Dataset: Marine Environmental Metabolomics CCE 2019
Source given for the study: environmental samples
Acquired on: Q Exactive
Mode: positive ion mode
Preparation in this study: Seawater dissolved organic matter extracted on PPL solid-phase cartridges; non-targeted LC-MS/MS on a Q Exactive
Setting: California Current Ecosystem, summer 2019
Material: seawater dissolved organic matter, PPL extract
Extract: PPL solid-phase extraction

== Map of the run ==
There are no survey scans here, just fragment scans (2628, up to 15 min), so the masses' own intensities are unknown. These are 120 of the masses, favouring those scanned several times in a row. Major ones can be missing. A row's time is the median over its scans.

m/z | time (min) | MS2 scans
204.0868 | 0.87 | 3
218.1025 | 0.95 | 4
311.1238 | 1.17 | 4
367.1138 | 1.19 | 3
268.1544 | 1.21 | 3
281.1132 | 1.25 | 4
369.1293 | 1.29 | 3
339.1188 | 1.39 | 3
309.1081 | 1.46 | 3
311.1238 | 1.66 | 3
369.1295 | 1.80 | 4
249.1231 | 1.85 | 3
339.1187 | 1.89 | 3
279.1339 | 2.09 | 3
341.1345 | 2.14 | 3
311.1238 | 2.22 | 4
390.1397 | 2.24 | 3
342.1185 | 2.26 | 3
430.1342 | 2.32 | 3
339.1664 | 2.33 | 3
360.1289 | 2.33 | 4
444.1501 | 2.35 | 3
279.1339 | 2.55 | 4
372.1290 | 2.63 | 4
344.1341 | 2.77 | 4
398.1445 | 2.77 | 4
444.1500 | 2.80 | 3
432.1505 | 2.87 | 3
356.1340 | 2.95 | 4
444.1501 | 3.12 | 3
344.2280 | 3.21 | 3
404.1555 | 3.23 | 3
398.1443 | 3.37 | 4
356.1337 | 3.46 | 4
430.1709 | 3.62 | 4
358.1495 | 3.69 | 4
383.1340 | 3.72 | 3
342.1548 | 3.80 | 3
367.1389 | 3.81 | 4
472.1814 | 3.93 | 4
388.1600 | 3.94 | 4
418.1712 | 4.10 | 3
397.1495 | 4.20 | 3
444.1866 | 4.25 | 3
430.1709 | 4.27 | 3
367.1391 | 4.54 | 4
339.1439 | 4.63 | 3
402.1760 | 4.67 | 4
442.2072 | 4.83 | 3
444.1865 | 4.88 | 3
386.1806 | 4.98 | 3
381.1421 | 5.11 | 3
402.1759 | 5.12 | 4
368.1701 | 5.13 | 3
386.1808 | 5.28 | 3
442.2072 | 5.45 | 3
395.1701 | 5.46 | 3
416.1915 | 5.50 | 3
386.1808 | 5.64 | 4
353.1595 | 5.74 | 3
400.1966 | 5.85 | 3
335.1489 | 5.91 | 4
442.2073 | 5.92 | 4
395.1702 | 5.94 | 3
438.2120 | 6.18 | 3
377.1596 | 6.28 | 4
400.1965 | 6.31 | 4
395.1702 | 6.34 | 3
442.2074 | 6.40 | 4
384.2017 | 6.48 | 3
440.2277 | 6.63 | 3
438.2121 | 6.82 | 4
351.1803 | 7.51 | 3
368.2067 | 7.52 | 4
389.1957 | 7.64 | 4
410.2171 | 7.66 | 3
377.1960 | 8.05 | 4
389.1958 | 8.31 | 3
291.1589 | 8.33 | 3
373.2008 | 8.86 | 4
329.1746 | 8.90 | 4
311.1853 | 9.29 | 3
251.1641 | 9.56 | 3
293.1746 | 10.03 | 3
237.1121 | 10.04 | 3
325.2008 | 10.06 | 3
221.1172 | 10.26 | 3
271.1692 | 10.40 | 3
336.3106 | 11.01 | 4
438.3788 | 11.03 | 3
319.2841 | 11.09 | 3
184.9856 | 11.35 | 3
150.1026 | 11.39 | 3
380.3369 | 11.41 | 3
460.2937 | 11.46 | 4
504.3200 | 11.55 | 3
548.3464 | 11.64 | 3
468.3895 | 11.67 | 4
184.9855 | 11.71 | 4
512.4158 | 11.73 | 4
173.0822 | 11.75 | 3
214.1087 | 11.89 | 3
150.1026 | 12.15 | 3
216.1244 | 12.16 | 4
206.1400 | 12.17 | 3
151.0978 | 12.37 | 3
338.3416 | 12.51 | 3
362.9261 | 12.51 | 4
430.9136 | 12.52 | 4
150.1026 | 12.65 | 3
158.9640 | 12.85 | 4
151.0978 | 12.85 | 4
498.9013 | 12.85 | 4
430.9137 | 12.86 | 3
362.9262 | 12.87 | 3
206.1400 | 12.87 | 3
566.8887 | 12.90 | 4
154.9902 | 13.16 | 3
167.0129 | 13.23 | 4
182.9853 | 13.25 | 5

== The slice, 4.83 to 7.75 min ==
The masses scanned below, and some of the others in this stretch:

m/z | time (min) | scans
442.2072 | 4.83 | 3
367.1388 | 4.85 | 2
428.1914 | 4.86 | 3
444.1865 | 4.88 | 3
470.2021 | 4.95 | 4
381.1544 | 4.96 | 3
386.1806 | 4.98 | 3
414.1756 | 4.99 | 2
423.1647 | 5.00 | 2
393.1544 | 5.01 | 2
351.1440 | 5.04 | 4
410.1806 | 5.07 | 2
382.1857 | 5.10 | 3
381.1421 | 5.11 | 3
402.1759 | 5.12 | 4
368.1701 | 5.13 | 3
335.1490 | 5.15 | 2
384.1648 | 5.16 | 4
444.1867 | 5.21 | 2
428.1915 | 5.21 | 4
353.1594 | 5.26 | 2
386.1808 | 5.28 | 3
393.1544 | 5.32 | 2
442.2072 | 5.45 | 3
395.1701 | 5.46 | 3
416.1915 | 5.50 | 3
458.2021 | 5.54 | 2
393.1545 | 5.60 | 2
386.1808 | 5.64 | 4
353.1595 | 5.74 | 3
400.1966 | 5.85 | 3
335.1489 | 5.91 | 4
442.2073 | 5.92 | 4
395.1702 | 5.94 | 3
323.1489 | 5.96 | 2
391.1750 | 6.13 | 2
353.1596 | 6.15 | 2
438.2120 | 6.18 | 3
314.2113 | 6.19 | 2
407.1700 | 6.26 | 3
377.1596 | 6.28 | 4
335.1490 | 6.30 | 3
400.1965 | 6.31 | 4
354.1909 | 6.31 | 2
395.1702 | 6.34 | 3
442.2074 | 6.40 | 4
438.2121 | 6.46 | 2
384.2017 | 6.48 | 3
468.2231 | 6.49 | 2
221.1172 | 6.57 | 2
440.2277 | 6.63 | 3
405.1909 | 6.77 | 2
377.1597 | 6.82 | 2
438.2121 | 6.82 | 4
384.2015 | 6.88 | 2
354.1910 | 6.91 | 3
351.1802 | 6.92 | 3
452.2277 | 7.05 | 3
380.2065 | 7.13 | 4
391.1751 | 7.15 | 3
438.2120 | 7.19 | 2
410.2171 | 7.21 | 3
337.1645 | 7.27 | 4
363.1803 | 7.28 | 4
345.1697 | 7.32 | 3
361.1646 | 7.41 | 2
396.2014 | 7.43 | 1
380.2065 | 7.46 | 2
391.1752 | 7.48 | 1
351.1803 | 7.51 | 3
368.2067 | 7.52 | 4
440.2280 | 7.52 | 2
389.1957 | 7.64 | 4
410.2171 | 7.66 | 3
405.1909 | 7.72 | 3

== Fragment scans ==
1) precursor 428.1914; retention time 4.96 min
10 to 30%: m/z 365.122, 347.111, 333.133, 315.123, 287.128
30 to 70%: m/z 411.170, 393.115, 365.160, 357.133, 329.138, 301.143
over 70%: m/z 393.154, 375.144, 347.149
C20H30NO9+; most likely C20H26O9 as [M+NH4]+. No structure assigned.

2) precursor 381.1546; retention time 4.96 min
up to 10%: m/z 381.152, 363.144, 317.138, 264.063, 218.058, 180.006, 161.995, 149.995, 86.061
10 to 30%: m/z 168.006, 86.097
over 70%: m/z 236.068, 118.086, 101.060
Fragments with one fitting formula: 118.086 C5H12NO2+, 101.060 C5H9O2+, 86.097 C5H12N+, 86.061 C4H8NO+. Possible markers: 86.097 (leucine or isoleucine immonium).

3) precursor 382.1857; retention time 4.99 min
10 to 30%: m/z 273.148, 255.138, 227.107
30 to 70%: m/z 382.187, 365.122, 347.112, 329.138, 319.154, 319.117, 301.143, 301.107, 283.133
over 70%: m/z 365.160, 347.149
C19H28NO7+; most likely C19H24O7 as [M+NH4]+. No structure assigned.

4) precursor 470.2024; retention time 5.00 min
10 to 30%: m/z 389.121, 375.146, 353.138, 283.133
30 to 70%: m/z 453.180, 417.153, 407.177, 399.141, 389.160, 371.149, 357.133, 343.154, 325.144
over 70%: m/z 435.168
C22H32NO10+; most likely C22H28O10 as [M+NH4]+. No structure assigned.

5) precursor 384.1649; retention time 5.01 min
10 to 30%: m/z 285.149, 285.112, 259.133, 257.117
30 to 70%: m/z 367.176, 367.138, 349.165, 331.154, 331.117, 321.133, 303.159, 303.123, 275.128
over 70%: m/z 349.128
C18H26NO8+; most likely C18H22O8 as [M+NH4]+. No structure assigned.

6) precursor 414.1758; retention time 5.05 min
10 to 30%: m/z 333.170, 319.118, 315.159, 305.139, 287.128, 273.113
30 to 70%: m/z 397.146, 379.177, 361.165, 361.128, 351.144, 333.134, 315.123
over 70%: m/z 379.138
C19H28NO9+; most likely C19H24O9 as [M+NH4]+. No structure assigned. Estimated probability 0.97.
Peak assignments: m/z 273.113 C16H17O4+ | m/z 287.128 C17H19O4+ | m/z 305.139 C17H21O5+ (C2H7NO4 lost) | m/z 319.118 C17H19O6+ | m/z 333.134 C18H21O6+ | m/z 351.144 C18H23O7+ (CH5NO2 lost)

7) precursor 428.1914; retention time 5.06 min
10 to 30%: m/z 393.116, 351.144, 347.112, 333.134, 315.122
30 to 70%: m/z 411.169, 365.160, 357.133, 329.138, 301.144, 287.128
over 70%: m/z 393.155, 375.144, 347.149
C20H30NO9+; most likely C20H26O9 as [M+NH4]+. No structure assigned.

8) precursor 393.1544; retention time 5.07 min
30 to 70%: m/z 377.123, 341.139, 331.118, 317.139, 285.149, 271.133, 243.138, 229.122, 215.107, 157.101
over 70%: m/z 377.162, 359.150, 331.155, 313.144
Ion formula probably C20H25O8+. Estimated probability 0.86.
Peak assignments: m/z 215.107 C14H15O2+ (C6H10O6 lost) | m/z 243.138 C16H19O2+ (C4H6O6 lost) | m/z 271.133 C17H19O3+ (C3H6O5 lost) | m/z 285.149 C18H21O3+ (C2H4O5 lost) | m/z 313.144 C19H21O4+ (CH4O4 lost) | m/z 317.139 C18H21O5+ (C2H4O3 lost) | m/z 331.155 C19H23O5+ (CH2O3 lost)

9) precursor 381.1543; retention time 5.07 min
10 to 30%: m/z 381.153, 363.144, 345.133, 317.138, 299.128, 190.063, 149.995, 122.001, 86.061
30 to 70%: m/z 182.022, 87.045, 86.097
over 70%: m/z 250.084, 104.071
Neutral losses: H2O to 363.144. Fragments with one fitting formula: 104.071 C4H10NO2+, 87.045 C4H7O2+, 86.097 C5H12N+, 86.061 C4H8NO+. Possible markers: 86.097 (leucine or isoleucine immonium).

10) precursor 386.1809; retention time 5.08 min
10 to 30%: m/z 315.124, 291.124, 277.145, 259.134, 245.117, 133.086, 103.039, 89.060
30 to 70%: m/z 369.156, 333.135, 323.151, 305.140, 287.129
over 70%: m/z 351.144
C18H28NO8+; most likely C18H24O8 as [M+NH4]+. No structure assigned. Estimated probability 0.98.
Peak assignments: m/z 89.060 C4H9O2+ | m/z 103.039 C4H7O3+ | m/z 245.117 C15H17O3+ | m/z 259.134 C16H19O3+ | m/z 277.145 C16H21O4+ (C2H7NO4 lost) | m/z 287.129 C17H19O4+ | m/z 291.124 C16H19O5+ | m/z 305.140 C17H21O5+ | m/z 315.124 C18H19O5+ | m/z 323.151 C17H23O6+ (CH5NO2 lost) | m/z 333.135 C18H21O6+ (2 H2O + NH3 lost) | m/z 369.156 C18H25O8+ (NH3 lost)

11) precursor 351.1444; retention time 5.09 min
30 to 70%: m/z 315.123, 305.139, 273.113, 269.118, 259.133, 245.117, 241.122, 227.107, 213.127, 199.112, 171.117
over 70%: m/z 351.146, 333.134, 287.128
C18H23O7+; most likely C18H22O7 as [M+H]+. No structure assigned. Estimated probability 0.89.
Peak assignments: m/z 171.117 C13H15+ (C5H8O7 lost) | m/z 199.112 C14H15O+ (C4H8O6 lost) | m/z 213.127 C15H17O+ (C3H6O6 lost) | m/z 227.107 C15H15O2+ (C3H8O5 lost) | m/z 241.122 C16H17O2+ (C2H6O5 lost) | m/z 259.133 C16H19O3+ (C2H4O4 lost) | m/z 269.118 C17H17O3+ | m/z 273.113 C16H17O4+ (C2H6O3 lost) | m/z 287.128 C17H19O4+ (CH2O2 + H2O lost) | m/z 305.139 C17H21O5+ (CH2O2 lost) | m/z 315.123 C18H19O5+ (2 H2O lost) | m/z 333.134 C18H21O6+ (H2O lost) | m/z 351.146 C18H23O7+ (precursor)

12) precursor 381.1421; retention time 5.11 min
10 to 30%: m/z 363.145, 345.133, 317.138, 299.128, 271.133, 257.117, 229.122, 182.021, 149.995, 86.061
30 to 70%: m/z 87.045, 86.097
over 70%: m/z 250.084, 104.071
Fragments with one fitting formula: 104.071 C4H10NO2+, 87.045 C4H7O2+, 86.097 C5H12N+, 86.061 C4H8NO+. Possible markers: 86.097 (leucine or isoleucine immonium).

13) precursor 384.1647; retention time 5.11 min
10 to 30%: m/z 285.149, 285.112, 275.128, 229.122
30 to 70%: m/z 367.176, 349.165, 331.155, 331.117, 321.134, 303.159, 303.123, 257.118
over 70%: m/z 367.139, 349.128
C18H26NO8+; most likely C18H22O8 as [M+NH4]+. No structure assigned.

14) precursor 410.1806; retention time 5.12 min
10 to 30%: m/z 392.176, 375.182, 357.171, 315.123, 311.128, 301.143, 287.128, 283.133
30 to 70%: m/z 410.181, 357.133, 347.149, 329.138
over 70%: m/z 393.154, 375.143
C20H28NO8+; most likely C20H24O8 as [M+NH4]+. No structure assigned.

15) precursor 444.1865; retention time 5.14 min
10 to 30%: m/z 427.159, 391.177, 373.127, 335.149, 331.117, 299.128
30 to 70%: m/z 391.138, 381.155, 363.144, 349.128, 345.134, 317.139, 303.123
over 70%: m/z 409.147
C20H30NO10+; most likely C20H26O10 as [M+NH4]+. No structure assigned.

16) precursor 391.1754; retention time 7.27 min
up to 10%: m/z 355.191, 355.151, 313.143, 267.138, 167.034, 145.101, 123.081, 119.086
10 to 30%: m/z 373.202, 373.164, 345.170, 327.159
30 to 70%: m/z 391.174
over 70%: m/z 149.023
C21H27O7+; most likely C21H26O7 as [M+H]+. No structure assigned. Estimated probability 0.79.
Peak assignments: m/z 119.086 C9H11+ | m/z 123.081 C8H11O+ | m/z 149.023 C8H5O3+ | m/z 167.034 C8H7O4+ | m/z 267.138 C18H19O2+ (C3H8O5 lost) | m/z 391.174 C21H27O7+ (precursor)

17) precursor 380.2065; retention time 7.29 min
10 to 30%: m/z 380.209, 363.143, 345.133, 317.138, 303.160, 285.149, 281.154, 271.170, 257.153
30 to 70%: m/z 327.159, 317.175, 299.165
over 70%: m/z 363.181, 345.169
C20H30NO6+; most likely C20H26O6 as [M+NH4]+. No structure assigned. Estimated probability 0.98.
Peak assignments: m/z 271.170 C18H23O2+ (C2H7NO4 lost) | m/z 281.154 C19H21O2+ | m/z 285.149 C18H21O3+ | m/z 299.165 C19H23O3+ | m/z 303.160 C18H23O4+ (C2H7NO2 lost) | m/z 317.175 C19H25O4+ (CH5NO2 lost) | m/z 327.159 C20H23O4+ (2 H2O + NH3 lost) | m/z 363.181 C20H27O6+ (NH3 lost) | m/z 380.209 C20H30NO6+ (precursor)

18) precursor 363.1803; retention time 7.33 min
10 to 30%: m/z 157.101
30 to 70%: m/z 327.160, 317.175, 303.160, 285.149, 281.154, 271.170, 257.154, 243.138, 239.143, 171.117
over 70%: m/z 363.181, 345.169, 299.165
C20H27O6+; most likely C20H26O6 as [M+H]+. No structure assigned. Estimated probability 0.94.
Peak assignments: m/z 171.117 C13H15+ (C7H12O6 lost) | m/z 239.143 C17H19O+ (C3H8O5 lost) | m/z 257.154 C17H21O2+ (C3H6O4 lost) | m/z 271.170 C18H23O2+ (C2H4O4 lost) | m/z 281.154 C19H21O2+ | m/z 285.149 C18H21O3+ (C2H6O3 lost) | m/z 299.165 C19H23O3+ (CH2O2 + H2O lost) | m/z 303.160 C18H23O4+ (C2H4O2 lost) | m/z 317.175 C19H25O4+ (CH2O2 lost) | m/z 327.160 C20H23O4+ (2 H2O lost) | m/z 363.181 C20H27O6+ (precursor)

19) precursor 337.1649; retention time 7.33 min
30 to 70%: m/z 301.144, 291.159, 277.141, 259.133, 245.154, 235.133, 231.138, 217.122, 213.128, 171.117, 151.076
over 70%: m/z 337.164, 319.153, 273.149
Composition C18H25O6+; not identified further. Estimated probability 1.00.
Peak assignments: m/z 151.076 C9H11O2+ (C9H14O4 lost) | m/z 171.117 C13H15+ (C5H10O6 lost) | m/z 213.128 C15H17O+ (C3H8O5 lost) | m/z 217.122 C14H17O2+ (C4H8O4 lost) | m/z 231.138 C15H19O2+ (C3H6O4 lost) | m/z 245.154 C16H21O2+ (C2H4O4 lost) | m/z 259.133 C16H19O3+ (C2H6O3 lost) | m/z 273.149 C17H21O3+ (CH2O2 + H2O lost) | m/z 291.159 C17H23O4+ (CH2O2 lost) | m/z 301.144 C18H21O4+ (2 H2O lost) | m/z 337.164 C18H25O6+ (precursor)

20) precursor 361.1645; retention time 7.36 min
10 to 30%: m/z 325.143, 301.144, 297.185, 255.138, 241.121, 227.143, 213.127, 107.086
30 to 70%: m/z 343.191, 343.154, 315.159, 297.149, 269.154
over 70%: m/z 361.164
C20H25O6+; most likely C20H24O6 as [M+H]+. No structure assigned. Estimated probability 0.86.
Peak assignments: m/z 107.086 C8H11+ | m/z 213.127 C15H17O+ (C5H8O5 lost) | m/z 255.138 C17H19O2+ (C3H6O4 lost) | m/z 269.154 C18H21O2+ (C2H4O4 lost) | m/z 297.149 C19H21O3+ (CH2O2 + H2O lost) | m/z 301.144 C18H21O4+ (C2H4O2 lost) | m/z 315.159 C19H23O4+ (CH2O2 lost) | m/z 361.164 C20H25O6+ (precursor)

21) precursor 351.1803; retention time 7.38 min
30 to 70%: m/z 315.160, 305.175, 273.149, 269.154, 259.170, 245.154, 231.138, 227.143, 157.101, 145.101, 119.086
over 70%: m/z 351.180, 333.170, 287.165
C19H27O6+; most likely C19H26O6 as [M+H]+. No structure assigned. Estimated probability 0.92.
Peak assignments: m/z 119.086 C9H11+ | m/z 245.154 C16H21O2+ (C3H6O4 lost) | m/z 259.170 C17H23O2+ (C2H4O4 lost) | m/z 269.154 C18H21O2+ | m/z 273.149 C17H21O3+ (C2H6O3 lost) | m/z 287.165 C18H23O3+ (CH2O2 + H2O lost) | m/z 305.175 C18H25O4+ (CH2O2 lost) | m/z 315.160 C19H23O4+ (2 H2O lost) | m/z 351.180 C19H27O6+ (precursor)

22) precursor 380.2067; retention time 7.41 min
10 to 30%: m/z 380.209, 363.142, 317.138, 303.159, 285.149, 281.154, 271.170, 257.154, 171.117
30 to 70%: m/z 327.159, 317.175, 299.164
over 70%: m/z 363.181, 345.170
C20H30NO6+; most likely C20H26O6 as [M+NH4]+. No structure assigned. Estimated probability 0.97.
Peak assignments: m/z 171.117 C13H15+ | m/z 271.170 C18H23O2+ (C2H7NO4 lost) | m/z 281.154 C19H21O2+ | m/z 285.149 C18H21O3+ | m/z 303.159 C18H23O4+ (C2H7NO2 lost) | m/z 317.175 C19H25O4+ (CH5NO2 lost) | m/z 327.159 C20H23O4+ (2 H2O + NH3 lost) | m/z 363.181 C20H27O6+ (NH3 lost) | m/z 380.209 C20H30NO6+ (precursor)

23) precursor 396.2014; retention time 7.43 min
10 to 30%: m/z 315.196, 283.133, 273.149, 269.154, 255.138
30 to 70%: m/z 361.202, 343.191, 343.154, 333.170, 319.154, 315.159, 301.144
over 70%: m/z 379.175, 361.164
C20H30NO7+; most likely C20H26O7 as [M+NH4]+. No structure assigned.

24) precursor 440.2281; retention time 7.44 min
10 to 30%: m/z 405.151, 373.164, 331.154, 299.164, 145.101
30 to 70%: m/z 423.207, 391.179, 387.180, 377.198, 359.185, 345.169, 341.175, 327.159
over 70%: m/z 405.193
C22H34NO8+; most likely C22H30O8 as [M+NH4]+. No structure assigned.

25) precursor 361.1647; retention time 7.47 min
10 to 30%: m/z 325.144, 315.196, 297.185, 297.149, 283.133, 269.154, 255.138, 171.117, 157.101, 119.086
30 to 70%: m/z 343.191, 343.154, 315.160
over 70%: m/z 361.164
C20H25O6+; most likely C20H24O6 as [M+H]+. No structure assigned. Estimated probability 0.86.
Peak assignments: m/z 119.086 C9H11+ | m/z 171.117 C13H15+ (C7H10O6 lost) | m/z 269.154 C18H21O2+ (C2H4O4 lost) | m/z 283.133 C18H19O3+ (C2H6O3 lost) | m/z 297.149 C19H21O3+ (CH2O2 + H2O lost) | m/z 315.160 C19H23O4+ (CH2O2 lost) | m/z 325.144 C20H21O4+ (2 H2O lost) | m/z 361.164 C20H25O6+ (precursor)

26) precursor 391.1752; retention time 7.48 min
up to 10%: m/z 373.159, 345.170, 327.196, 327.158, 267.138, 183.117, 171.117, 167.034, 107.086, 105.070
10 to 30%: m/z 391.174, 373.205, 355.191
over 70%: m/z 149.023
C21H27O7+; most likely C21H26O7 as [M+H]+. No structure assigned. Estimated probability 0.80.
Peak assignments: m/z 105.070 C8H9+ | m/z 107.086 C8H11+ | m/z 149.023 C8H5O3+ | m/z 167.034 C8H7O4+ | m/z 171.117 C13H15+ | m/z 183.117 C14H15+ | m/z 267.138 C18H19O2+ (C3H8O5 lost) | m/z 391.174 C21H27O7+ (precursor)

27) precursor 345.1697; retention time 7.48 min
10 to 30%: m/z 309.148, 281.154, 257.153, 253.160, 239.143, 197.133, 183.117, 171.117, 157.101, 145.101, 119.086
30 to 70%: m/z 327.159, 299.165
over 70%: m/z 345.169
Composition C20H25O5+; not identified further. Estimated probability 1.00.
Peak assignments: m/z 119.086 C9H11+ | m/z 171.117 C13H15+ (C7H10O5 lost) | m/z 183.117 C14H15+ (C6H10O5 lost) | m/z 197.133 C15H17+ (C5H8O5 lost) | m/z 239.143 C17H19O+ (C3H6O4 lost) | m/z 253.160 C18H21O+ (C2H4O4 lost) | m/z 299.165 C19H23O3+ (CH2O2 lost) | m/z 345.169 C20H25O5+ (precursor)

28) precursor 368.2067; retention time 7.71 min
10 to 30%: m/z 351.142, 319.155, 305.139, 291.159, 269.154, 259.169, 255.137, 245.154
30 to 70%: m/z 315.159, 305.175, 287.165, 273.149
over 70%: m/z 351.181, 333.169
This mass peaks at the same time as that of scan 21, and together they fit one molecule, C19H26O6, as [M+H]+ there and [M+NH4]+ here. The ion is then C19H30NO6+.
Peak assignments: m/z 245.154 C16H21O2+ (C3H9NO4 lost) | m/z 259.169 C17H23O2+ (C2H7NO4 lost) | m/z 269.154 C18H21O2+ | m/z 273.149 C17H21O3+ | m/z 287.165 C18H23O3+ | m/z 291.159 C17H23O4+ (C2H7NO2 lost) | m/z 305.139 C17H21O5+ | m/z 305.175 C18H25O4+ (CH5NO2 lost) | m/z 315.159 C19H23O4+ (2 H2O + NH3 lost) | m/z 319.155 C18H23O5+ | m/z 351.181 C19H27O6+ (NH3 lost)

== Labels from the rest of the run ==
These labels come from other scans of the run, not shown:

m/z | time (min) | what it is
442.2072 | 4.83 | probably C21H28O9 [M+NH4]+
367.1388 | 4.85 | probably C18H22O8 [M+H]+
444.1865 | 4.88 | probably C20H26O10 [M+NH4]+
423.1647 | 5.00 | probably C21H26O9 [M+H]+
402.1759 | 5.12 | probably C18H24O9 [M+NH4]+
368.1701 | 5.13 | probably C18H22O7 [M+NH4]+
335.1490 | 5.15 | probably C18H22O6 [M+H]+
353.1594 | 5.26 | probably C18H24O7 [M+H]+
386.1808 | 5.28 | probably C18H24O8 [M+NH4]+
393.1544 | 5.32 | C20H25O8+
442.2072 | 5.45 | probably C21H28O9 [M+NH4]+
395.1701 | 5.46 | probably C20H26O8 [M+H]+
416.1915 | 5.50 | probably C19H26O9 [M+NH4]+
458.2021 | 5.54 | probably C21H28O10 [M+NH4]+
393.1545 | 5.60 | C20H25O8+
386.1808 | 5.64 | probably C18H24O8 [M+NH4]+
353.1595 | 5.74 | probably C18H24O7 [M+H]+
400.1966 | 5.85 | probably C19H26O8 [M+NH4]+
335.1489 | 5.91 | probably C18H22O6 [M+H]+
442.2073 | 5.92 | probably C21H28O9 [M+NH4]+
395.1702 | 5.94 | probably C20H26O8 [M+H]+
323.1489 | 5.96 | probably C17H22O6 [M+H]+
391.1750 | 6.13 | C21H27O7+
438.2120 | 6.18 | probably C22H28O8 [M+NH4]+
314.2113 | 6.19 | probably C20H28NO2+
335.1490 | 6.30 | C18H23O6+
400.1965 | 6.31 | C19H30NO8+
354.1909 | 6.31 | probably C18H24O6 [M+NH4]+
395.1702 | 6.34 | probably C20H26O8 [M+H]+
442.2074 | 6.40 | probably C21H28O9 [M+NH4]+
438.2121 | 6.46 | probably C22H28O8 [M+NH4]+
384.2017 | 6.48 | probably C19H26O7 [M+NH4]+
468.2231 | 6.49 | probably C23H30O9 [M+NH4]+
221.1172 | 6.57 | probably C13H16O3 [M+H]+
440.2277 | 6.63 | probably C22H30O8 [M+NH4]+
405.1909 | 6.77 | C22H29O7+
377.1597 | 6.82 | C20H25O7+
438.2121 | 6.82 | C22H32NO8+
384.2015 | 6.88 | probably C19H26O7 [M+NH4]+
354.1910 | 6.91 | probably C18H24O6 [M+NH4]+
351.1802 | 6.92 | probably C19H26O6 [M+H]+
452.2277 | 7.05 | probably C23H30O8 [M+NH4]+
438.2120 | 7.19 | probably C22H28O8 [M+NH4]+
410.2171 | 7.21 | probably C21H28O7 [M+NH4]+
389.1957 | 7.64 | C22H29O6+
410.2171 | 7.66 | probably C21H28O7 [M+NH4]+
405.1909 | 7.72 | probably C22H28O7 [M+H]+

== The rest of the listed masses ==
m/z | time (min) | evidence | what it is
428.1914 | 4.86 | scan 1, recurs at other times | probably C20H26O9 [M+NH4]+ (perhaps background, or a peak's tail)
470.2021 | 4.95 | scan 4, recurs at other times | probably C22H28O10 [M+NH4]+ (perhaps background, or a peak's tail)
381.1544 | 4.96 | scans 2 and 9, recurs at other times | unknown (perhaps background, or a peak's tail)
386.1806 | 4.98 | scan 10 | probably C18H24O8 [M+NH4]+
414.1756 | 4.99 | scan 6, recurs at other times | probably C19H24O9 [M+NH4]+ (perhaps background, or a peak's tail)
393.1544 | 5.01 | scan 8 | tentatively C20H25O8+
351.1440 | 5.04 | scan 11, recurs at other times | probably C18H22O7 [M+H]+ (perhaps background, or a peak's tail)
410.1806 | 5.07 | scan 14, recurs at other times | probably C20H24O8 [M+NH4]+ (perhaps background, or a peak's tail)
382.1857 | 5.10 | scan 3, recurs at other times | probably C19H24O7 [M+NH4]+ (perhaps background, or a peak's tail)
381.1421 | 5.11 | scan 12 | unknown
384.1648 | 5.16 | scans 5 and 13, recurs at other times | probably C18H22O8 [M+NH4]+ (perhaps background, or a peak's tail)
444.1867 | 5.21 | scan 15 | probably C20H26O10 [M+NH4]+
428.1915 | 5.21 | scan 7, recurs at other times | probably C20H26O9 [M+NH4]+ (perhaps background, or a peak's tail)
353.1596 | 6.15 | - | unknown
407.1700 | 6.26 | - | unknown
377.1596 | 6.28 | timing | probably [M+H-H2O]+ of the molecule that gives 395.1702 (C20H26O8)
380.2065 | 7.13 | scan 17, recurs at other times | probably C20H26O6 [M+NH4]+ (perhaps background, or a peak's tail)
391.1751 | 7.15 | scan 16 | probably C21H26O7 [M+H]+
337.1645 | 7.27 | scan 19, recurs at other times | C18H25O6+ (perhaps background, or a peak's tail)
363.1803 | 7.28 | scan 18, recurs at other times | probably C20H26O6 [M+H]+ (perhaps background, or a peak's tail)
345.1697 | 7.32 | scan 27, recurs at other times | C20H25O5+ (perhaps background, or a peak's tail)
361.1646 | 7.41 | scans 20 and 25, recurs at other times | probably C20H24O6 [M+H]+ (perhaps background, or a peak's tail)
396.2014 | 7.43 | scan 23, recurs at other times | probably C20H26O7 [M+NH4]+ (perhaps background, or a peak's tail)
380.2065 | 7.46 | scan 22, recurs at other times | probably C20H26O6 [M+NH4]+ (perhaps background, or a peak's tail)
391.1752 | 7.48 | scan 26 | probably C21H26O7 [M+H]+
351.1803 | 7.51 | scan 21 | probably C19H26O6 [M+H]+
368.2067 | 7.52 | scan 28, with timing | probably [M+NH4]+ of the molecule that gives 351.1803 (C19H26O6)
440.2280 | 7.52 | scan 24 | probably C22H30O8 [M+NH4]+

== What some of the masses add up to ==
- At 6.34 min, 2 masses probably come from one molecule, C20H26O8: 395.1702 [M+H]+ and 377.1596 [M+H-H2O]+.
- At 7.51 min, 2 masses probably come from one molecule, C19H26O6: 351.1803 [M+H]+ and 368.2067 [M+NH4]+.